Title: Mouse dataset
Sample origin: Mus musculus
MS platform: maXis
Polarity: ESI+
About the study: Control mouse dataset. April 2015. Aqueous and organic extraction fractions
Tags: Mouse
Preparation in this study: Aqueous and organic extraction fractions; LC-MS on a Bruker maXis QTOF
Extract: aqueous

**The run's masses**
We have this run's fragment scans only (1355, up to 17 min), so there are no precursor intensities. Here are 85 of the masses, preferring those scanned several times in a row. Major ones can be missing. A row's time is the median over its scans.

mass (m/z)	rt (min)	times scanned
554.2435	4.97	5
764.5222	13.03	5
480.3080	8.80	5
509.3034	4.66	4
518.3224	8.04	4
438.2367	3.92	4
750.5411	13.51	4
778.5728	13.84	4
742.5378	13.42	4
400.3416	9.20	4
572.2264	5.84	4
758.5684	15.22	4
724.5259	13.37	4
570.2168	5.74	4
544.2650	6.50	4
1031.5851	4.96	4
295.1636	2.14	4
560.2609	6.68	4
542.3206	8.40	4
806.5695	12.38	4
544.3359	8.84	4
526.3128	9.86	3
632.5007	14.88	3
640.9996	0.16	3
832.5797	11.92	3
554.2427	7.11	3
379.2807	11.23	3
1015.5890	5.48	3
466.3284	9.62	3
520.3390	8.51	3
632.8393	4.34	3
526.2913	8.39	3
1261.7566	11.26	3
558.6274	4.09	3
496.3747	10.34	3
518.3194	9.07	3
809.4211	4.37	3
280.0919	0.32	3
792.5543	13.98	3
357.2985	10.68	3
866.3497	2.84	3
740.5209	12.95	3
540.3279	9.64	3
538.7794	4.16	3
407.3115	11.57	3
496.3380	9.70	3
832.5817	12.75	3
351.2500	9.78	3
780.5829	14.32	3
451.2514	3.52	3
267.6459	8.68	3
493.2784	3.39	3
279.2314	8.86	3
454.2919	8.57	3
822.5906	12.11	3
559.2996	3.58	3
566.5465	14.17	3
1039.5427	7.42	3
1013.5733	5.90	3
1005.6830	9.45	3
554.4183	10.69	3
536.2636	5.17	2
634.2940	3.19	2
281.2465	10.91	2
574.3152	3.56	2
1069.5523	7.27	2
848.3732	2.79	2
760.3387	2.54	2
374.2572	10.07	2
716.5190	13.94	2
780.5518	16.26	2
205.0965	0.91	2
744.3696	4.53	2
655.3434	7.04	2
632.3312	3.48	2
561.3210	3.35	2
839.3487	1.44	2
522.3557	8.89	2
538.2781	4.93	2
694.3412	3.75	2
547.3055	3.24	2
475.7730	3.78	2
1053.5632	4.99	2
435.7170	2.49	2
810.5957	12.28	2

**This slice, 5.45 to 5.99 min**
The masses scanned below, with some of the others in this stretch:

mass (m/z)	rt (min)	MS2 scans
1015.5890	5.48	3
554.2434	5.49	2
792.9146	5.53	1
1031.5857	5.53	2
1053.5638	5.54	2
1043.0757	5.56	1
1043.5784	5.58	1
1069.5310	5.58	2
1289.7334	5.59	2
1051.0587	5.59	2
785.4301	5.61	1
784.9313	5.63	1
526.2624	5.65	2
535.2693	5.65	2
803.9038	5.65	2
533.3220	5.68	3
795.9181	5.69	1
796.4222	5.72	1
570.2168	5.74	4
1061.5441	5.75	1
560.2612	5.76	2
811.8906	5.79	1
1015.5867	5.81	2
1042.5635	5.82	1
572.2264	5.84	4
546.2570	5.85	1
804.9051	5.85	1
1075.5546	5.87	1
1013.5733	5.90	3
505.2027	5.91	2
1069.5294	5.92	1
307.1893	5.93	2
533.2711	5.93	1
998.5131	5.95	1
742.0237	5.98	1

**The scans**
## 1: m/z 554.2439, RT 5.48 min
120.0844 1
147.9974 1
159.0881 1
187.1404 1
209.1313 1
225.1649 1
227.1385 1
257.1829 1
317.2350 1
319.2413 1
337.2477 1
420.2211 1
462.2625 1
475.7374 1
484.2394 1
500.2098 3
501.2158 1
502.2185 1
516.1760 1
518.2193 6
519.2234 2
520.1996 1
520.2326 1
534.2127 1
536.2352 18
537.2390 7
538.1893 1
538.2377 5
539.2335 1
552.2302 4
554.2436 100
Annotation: Neutral losses: H2O to 536.2352, 2 H2O to 518.2193, 3 H2O to 500.2098.

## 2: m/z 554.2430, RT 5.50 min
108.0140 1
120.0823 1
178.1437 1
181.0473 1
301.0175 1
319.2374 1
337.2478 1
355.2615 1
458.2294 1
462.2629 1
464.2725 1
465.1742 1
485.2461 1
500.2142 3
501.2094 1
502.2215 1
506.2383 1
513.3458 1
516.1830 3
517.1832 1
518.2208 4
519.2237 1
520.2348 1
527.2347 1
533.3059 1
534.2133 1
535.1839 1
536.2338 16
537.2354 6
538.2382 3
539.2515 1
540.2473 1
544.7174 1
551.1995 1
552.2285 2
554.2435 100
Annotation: Neutral losses: H2O to 536.2338, 2 H2O to 518.2208. Tentative formulas, best first: C27H42NO7P2+, score 0.19.

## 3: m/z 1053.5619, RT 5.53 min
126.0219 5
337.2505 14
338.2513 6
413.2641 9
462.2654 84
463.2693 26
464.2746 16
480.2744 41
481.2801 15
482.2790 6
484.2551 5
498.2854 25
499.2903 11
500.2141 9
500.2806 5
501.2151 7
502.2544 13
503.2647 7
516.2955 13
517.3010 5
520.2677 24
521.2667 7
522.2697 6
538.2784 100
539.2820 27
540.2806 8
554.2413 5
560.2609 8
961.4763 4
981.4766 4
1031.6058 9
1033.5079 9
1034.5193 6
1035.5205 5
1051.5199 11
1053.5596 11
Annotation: Composition C52H90N2NaO14S2+; not identified further. Confidence 1.00. Likely class: Steroids and steroid derivatives.
Assigned peaks: 126.0219 C2H8NO3S+ | 981.4766 C47H78N2NaO14S2+ | 1053.5596 precursor

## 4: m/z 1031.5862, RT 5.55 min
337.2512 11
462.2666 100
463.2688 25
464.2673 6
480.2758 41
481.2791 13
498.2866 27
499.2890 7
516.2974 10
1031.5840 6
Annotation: Composition C52H91N2O14S2+; not identified further. Confidence 1.00.
Assigned peaks: 464.2673 C22H42NO7S+ | 1031.5840 precursor

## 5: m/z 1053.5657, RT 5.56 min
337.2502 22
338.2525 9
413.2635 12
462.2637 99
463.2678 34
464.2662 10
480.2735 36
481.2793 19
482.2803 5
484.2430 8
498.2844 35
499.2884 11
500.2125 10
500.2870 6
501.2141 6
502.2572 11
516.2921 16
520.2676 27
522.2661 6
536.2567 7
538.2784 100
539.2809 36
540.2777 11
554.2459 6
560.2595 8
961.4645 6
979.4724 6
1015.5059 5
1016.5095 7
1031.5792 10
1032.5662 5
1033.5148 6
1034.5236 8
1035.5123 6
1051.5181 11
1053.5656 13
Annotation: Composition C52H90N2NaO14S2+; not identified further. Confidence 1.00.

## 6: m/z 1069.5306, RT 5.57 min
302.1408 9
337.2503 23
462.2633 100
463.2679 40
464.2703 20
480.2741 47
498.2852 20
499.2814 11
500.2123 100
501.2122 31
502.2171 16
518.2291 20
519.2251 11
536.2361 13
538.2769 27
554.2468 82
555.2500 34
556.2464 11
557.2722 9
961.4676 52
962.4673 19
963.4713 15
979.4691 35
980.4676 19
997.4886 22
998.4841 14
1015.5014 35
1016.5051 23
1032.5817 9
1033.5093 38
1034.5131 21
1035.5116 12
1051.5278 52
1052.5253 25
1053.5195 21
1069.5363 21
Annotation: Neutral losses: 2 H2O to 1033.5093, 3 H2O to 1015.5014.

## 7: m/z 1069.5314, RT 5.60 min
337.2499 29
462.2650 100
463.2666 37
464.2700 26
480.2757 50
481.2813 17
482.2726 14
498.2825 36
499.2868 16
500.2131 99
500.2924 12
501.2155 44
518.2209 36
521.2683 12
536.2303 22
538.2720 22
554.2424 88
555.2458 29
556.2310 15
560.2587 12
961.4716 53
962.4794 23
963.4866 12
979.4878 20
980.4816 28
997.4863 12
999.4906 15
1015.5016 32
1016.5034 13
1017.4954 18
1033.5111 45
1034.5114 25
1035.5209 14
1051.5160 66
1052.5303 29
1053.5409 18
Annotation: Neutral losses: H2O to 1051.5160, 2 H2O to 1033.5111, 3 H2O to 1015.5016.

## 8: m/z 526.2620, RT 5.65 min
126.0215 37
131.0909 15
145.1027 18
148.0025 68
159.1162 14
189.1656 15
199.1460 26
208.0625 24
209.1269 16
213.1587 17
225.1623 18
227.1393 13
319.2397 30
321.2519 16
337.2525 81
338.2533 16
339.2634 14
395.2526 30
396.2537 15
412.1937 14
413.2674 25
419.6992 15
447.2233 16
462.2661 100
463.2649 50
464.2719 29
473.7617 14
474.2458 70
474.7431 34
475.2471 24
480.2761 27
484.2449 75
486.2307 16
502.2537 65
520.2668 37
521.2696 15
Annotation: Small ions: 159.1162 C12H15+.

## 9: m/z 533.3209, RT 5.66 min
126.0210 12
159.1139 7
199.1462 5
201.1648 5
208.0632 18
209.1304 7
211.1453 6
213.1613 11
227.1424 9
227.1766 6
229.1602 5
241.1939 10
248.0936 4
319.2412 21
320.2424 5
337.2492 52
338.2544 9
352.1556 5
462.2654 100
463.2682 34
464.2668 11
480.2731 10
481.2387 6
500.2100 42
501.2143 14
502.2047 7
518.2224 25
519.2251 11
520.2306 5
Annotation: [M+NH4]+ of C26H45NO7S; probably Taurocholic acid, CC(CCC(=O)NCCS(=O)(=O)O)C1CCC2C3C(O)CC4CC(O)CCC4(C)C3CC(O)C12C or a near isomer. Confidence 0.77.
Assigned peaks: 126.0210 C2H8NO3S+ | 199.1462 C15H19+ | 201.1648 C12H25S+ | 208.0632 C7H14NO4S+ | 213.1613 C16H21+ | 227.1424 C16H19O+ | 229.1602 C13H25OS+ | 241.1939 C18H25+ | 248.0936 C10H18NO4S+ | 462.2654 C26H40NO4S+ | 464.2668 C22H42NO7S+ | 480.2731 C26H42NO5S+
Chance of each structure for C26H45NO7S [M+NH4]+: Taurocholic acid, CC(CCC(=O)NCCS(=O)(=O)O)C1CCC2C3C(O)CC4CC(O)CCC4(C)C3CC(O)C12C (0.40) | CC(CCC(=O)NCCS(=O)(=O)O)C1CCC2C3(O)CCC4CC(O)CCC4(C)C3CC(O)C12C (0.09) | CC(CCC(=O)NCCS(=O)(=O)O)C1CCC2C3C(O)CC4CC(O)CCC4(C)C3(O)CCC12C (0.05) | CC1CC(O)CC2CC(O)C3C(CC(O)C4(C)C(C(C)CCC(=O)NCCS(=O)(=O)O)CCC34)C12 (0.05) | CC(CCC(=O)NCCS(=O)(=O)O)C1C(O)CC2C3C(O)CC4CC(O)CCC4(C)C3CCC21C (0.04) | other (0.37)

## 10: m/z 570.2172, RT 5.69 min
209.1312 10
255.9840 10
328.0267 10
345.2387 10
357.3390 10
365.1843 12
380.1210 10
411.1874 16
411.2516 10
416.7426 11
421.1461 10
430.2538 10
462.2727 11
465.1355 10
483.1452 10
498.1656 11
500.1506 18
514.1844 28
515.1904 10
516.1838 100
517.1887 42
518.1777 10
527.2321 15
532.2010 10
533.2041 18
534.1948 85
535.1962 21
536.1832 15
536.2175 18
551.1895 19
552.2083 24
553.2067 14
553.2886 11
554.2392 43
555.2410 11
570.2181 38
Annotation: Neutral losses: H2O to 552.2083, 2 H2O to 534.1948, 3 H2O to 516.1838.

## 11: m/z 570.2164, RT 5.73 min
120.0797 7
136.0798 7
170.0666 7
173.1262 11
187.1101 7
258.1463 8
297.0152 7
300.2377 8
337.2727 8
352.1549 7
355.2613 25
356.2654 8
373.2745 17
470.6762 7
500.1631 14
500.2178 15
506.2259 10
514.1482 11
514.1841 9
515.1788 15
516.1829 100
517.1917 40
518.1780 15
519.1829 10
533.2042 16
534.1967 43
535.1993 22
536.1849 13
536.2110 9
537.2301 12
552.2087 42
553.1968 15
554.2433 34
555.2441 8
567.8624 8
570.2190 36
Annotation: Formula C27H30F2N7O3P ([M+H]+), rings plus double bonds: 16. No structure assigned.
Assigned peaks: 120.0797 C8H10N+ | 500.1631 C24H25F2N5O3P+ | 535.1993 C27H29FN6O3P+ | 570.2190 precursor

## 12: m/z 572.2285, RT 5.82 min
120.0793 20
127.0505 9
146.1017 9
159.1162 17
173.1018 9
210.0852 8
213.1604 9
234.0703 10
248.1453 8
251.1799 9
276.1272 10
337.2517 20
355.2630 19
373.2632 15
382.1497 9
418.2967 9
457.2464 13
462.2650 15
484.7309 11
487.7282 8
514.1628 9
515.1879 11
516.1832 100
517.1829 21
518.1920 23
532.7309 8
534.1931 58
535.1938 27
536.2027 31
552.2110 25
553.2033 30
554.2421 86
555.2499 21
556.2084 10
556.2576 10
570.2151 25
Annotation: Small ions: 173.1018 C6H13N4O2+, 159.1162 C12H15+.

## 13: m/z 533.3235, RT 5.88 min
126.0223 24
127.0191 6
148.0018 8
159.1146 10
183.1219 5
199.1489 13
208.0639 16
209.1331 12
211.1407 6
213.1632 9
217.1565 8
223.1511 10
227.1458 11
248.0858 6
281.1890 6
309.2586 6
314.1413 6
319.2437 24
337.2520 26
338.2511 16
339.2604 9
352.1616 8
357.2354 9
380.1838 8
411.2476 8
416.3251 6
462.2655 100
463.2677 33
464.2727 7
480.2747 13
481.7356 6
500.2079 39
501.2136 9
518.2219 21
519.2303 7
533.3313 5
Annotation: Taurocholic acid, CC(CCC(=O)NCCS(=O)(=O)O)C1CCC2C3C(O)CC4CC(O)CCC4(C)C3CC(O)C12C or a close isomer (C26H45NO7S, [M+NH4]+). Confidence 0.93.
Assigned peaks: 126.0223 C2H8NO3S+ | 208.0639 C7H14NO4S+ | 209.1331 C16H17+ | 213.1632 C16H21+ | 217.1565 C15H21O+ | 223.1511 C14H23S+ | 227.1458 C13H23OS+ | 314.1413 C15H24NO4S+ | 319.2437 C21H35S+ | 339.2604 C19H35N2O3+ | 357.2354 C18H33N2O5+ | 462.2655 C26H40NO4S+ | 480.2747 C26H42NO5S+
Chance of each structure for C26H45NO7S [M+NH4]+: Taurocholic acid, CC(CCC(=O)NCCS(=O)(=O)O)C1CCC2C3C(O)CC4CC(O)CCC4(C)C3CC(O)C12C (0.48) | CC(CCC(=O)NCCS(=O)(=O)O)C1CCC2C3(O)CCC4CC(O)CCC4(C)C3CC(O)C12C (0.11) | CC(CCC(=O)NCCS(=O)(=O)O)C1CCC2C3C(O)CC4CC(O)CCC4(C)C3(O)CCC12C (0.08) | CC1CC(O)CC2CC(O)C3C(CC(O)C4(C)C(C(C)CCC(=O)NCCS(=O)(=O)O)CCC34)C12 (0.05) | other (0.28)

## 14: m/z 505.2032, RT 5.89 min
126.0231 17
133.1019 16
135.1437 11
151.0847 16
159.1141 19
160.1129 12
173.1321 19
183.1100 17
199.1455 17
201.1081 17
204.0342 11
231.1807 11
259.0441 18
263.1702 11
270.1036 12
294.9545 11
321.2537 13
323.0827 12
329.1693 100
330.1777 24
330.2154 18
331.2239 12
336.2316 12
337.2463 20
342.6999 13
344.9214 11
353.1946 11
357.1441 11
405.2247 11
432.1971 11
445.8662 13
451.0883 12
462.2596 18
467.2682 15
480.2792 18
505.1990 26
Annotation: Tentative composition C24H34NaO10+.

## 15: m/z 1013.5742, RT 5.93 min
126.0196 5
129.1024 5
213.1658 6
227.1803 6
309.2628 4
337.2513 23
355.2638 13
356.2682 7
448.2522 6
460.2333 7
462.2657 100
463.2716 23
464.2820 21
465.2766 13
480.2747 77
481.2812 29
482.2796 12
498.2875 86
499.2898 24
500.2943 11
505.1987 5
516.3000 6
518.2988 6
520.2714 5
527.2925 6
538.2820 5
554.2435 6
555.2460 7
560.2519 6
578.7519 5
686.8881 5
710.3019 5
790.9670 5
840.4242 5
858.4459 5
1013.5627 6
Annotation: Tentative composition C52H89N2O13S2+. This ion alone may not settle the call. Confidence 0.58.
Assigned peaks: 129.1024 C6H13N2O+ | 213.1658 C13H25S+ | 227.1803 C14H27S+ | 518.2988 C22H48NO10S+ | 710.3019 C35H52NO10S2+ | 858.4459 C43H72NO12S2+

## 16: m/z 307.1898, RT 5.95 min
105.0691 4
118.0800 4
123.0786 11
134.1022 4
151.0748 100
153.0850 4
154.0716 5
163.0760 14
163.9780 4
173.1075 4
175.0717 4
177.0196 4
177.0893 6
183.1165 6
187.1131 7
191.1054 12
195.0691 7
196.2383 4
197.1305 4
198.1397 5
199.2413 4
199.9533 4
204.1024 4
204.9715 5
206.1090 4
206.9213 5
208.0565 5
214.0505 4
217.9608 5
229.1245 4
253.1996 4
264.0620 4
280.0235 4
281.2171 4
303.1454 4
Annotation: Likely formula C18H26O4 ([M+H]+, ion C18H27O4+). Confidence 0.73.
Assigned peaks: 105.0691 C8H9+ | 151.0748 C9H11O2+ | 177.0893 C11H13O2+ | 191.1054 C12H15O2+ | 197.1305 C15H17+
Chance of each structure for C18H26O4 [M+H]+: 5'-Carboxy-gamma-chromanol, Cc1c(O)cc2c(c1C)OC(C)(CCCC(C)C(=O)O)CC2 (0.21) | other (0.79)

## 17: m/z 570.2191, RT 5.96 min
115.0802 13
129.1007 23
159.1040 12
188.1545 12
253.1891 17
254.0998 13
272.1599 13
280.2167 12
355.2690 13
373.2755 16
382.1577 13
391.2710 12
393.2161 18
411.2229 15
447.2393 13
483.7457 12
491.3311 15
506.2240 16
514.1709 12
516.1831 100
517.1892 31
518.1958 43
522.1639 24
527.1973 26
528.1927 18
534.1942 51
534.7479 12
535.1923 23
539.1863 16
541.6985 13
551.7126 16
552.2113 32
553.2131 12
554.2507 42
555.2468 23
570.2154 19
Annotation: Tentative formulas, best first: C30H31F3N3O5+, score 0.25.

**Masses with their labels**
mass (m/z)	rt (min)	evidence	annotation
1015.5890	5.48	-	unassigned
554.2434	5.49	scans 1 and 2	unassigned
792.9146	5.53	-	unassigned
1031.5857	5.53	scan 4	C52H91N2O14S2+
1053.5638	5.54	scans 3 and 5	C52H90N2NaO14S2+
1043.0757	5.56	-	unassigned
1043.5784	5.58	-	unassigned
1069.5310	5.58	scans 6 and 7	unassigned
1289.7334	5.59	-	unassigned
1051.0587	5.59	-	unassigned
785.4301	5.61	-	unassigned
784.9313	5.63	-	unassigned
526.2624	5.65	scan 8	unassigned
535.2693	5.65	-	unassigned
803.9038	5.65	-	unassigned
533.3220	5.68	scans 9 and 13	likely Taurocholic acid or an isomer, C26H45NO7S [M+NH4]+
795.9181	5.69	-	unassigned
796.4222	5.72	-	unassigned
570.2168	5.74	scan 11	probably C27H30F2N7O3P [M+H]+
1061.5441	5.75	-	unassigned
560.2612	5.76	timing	probably [M+2Na-H]+ of the molecule that gives 533.3220 (likely Taurocholic acid or an isomer)
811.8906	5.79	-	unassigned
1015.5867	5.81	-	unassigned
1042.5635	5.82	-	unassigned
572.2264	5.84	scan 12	unassigned
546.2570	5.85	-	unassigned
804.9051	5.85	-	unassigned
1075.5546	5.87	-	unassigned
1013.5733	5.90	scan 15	tentatively C52H89N2O13S2+
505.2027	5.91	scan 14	tentatively C24H34NaO10+
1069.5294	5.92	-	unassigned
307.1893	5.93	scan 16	probably C18H26O4 [M+H]+
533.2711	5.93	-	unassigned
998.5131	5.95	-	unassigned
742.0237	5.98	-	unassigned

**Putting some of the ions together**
- At 5.68 min, 2 masses probably come from one molecule, likely Taurocholic acid or an isomer (C26H45NO7S): 533.3220 [M+NH4]+ and 560.2612 [M+2Na-H]+.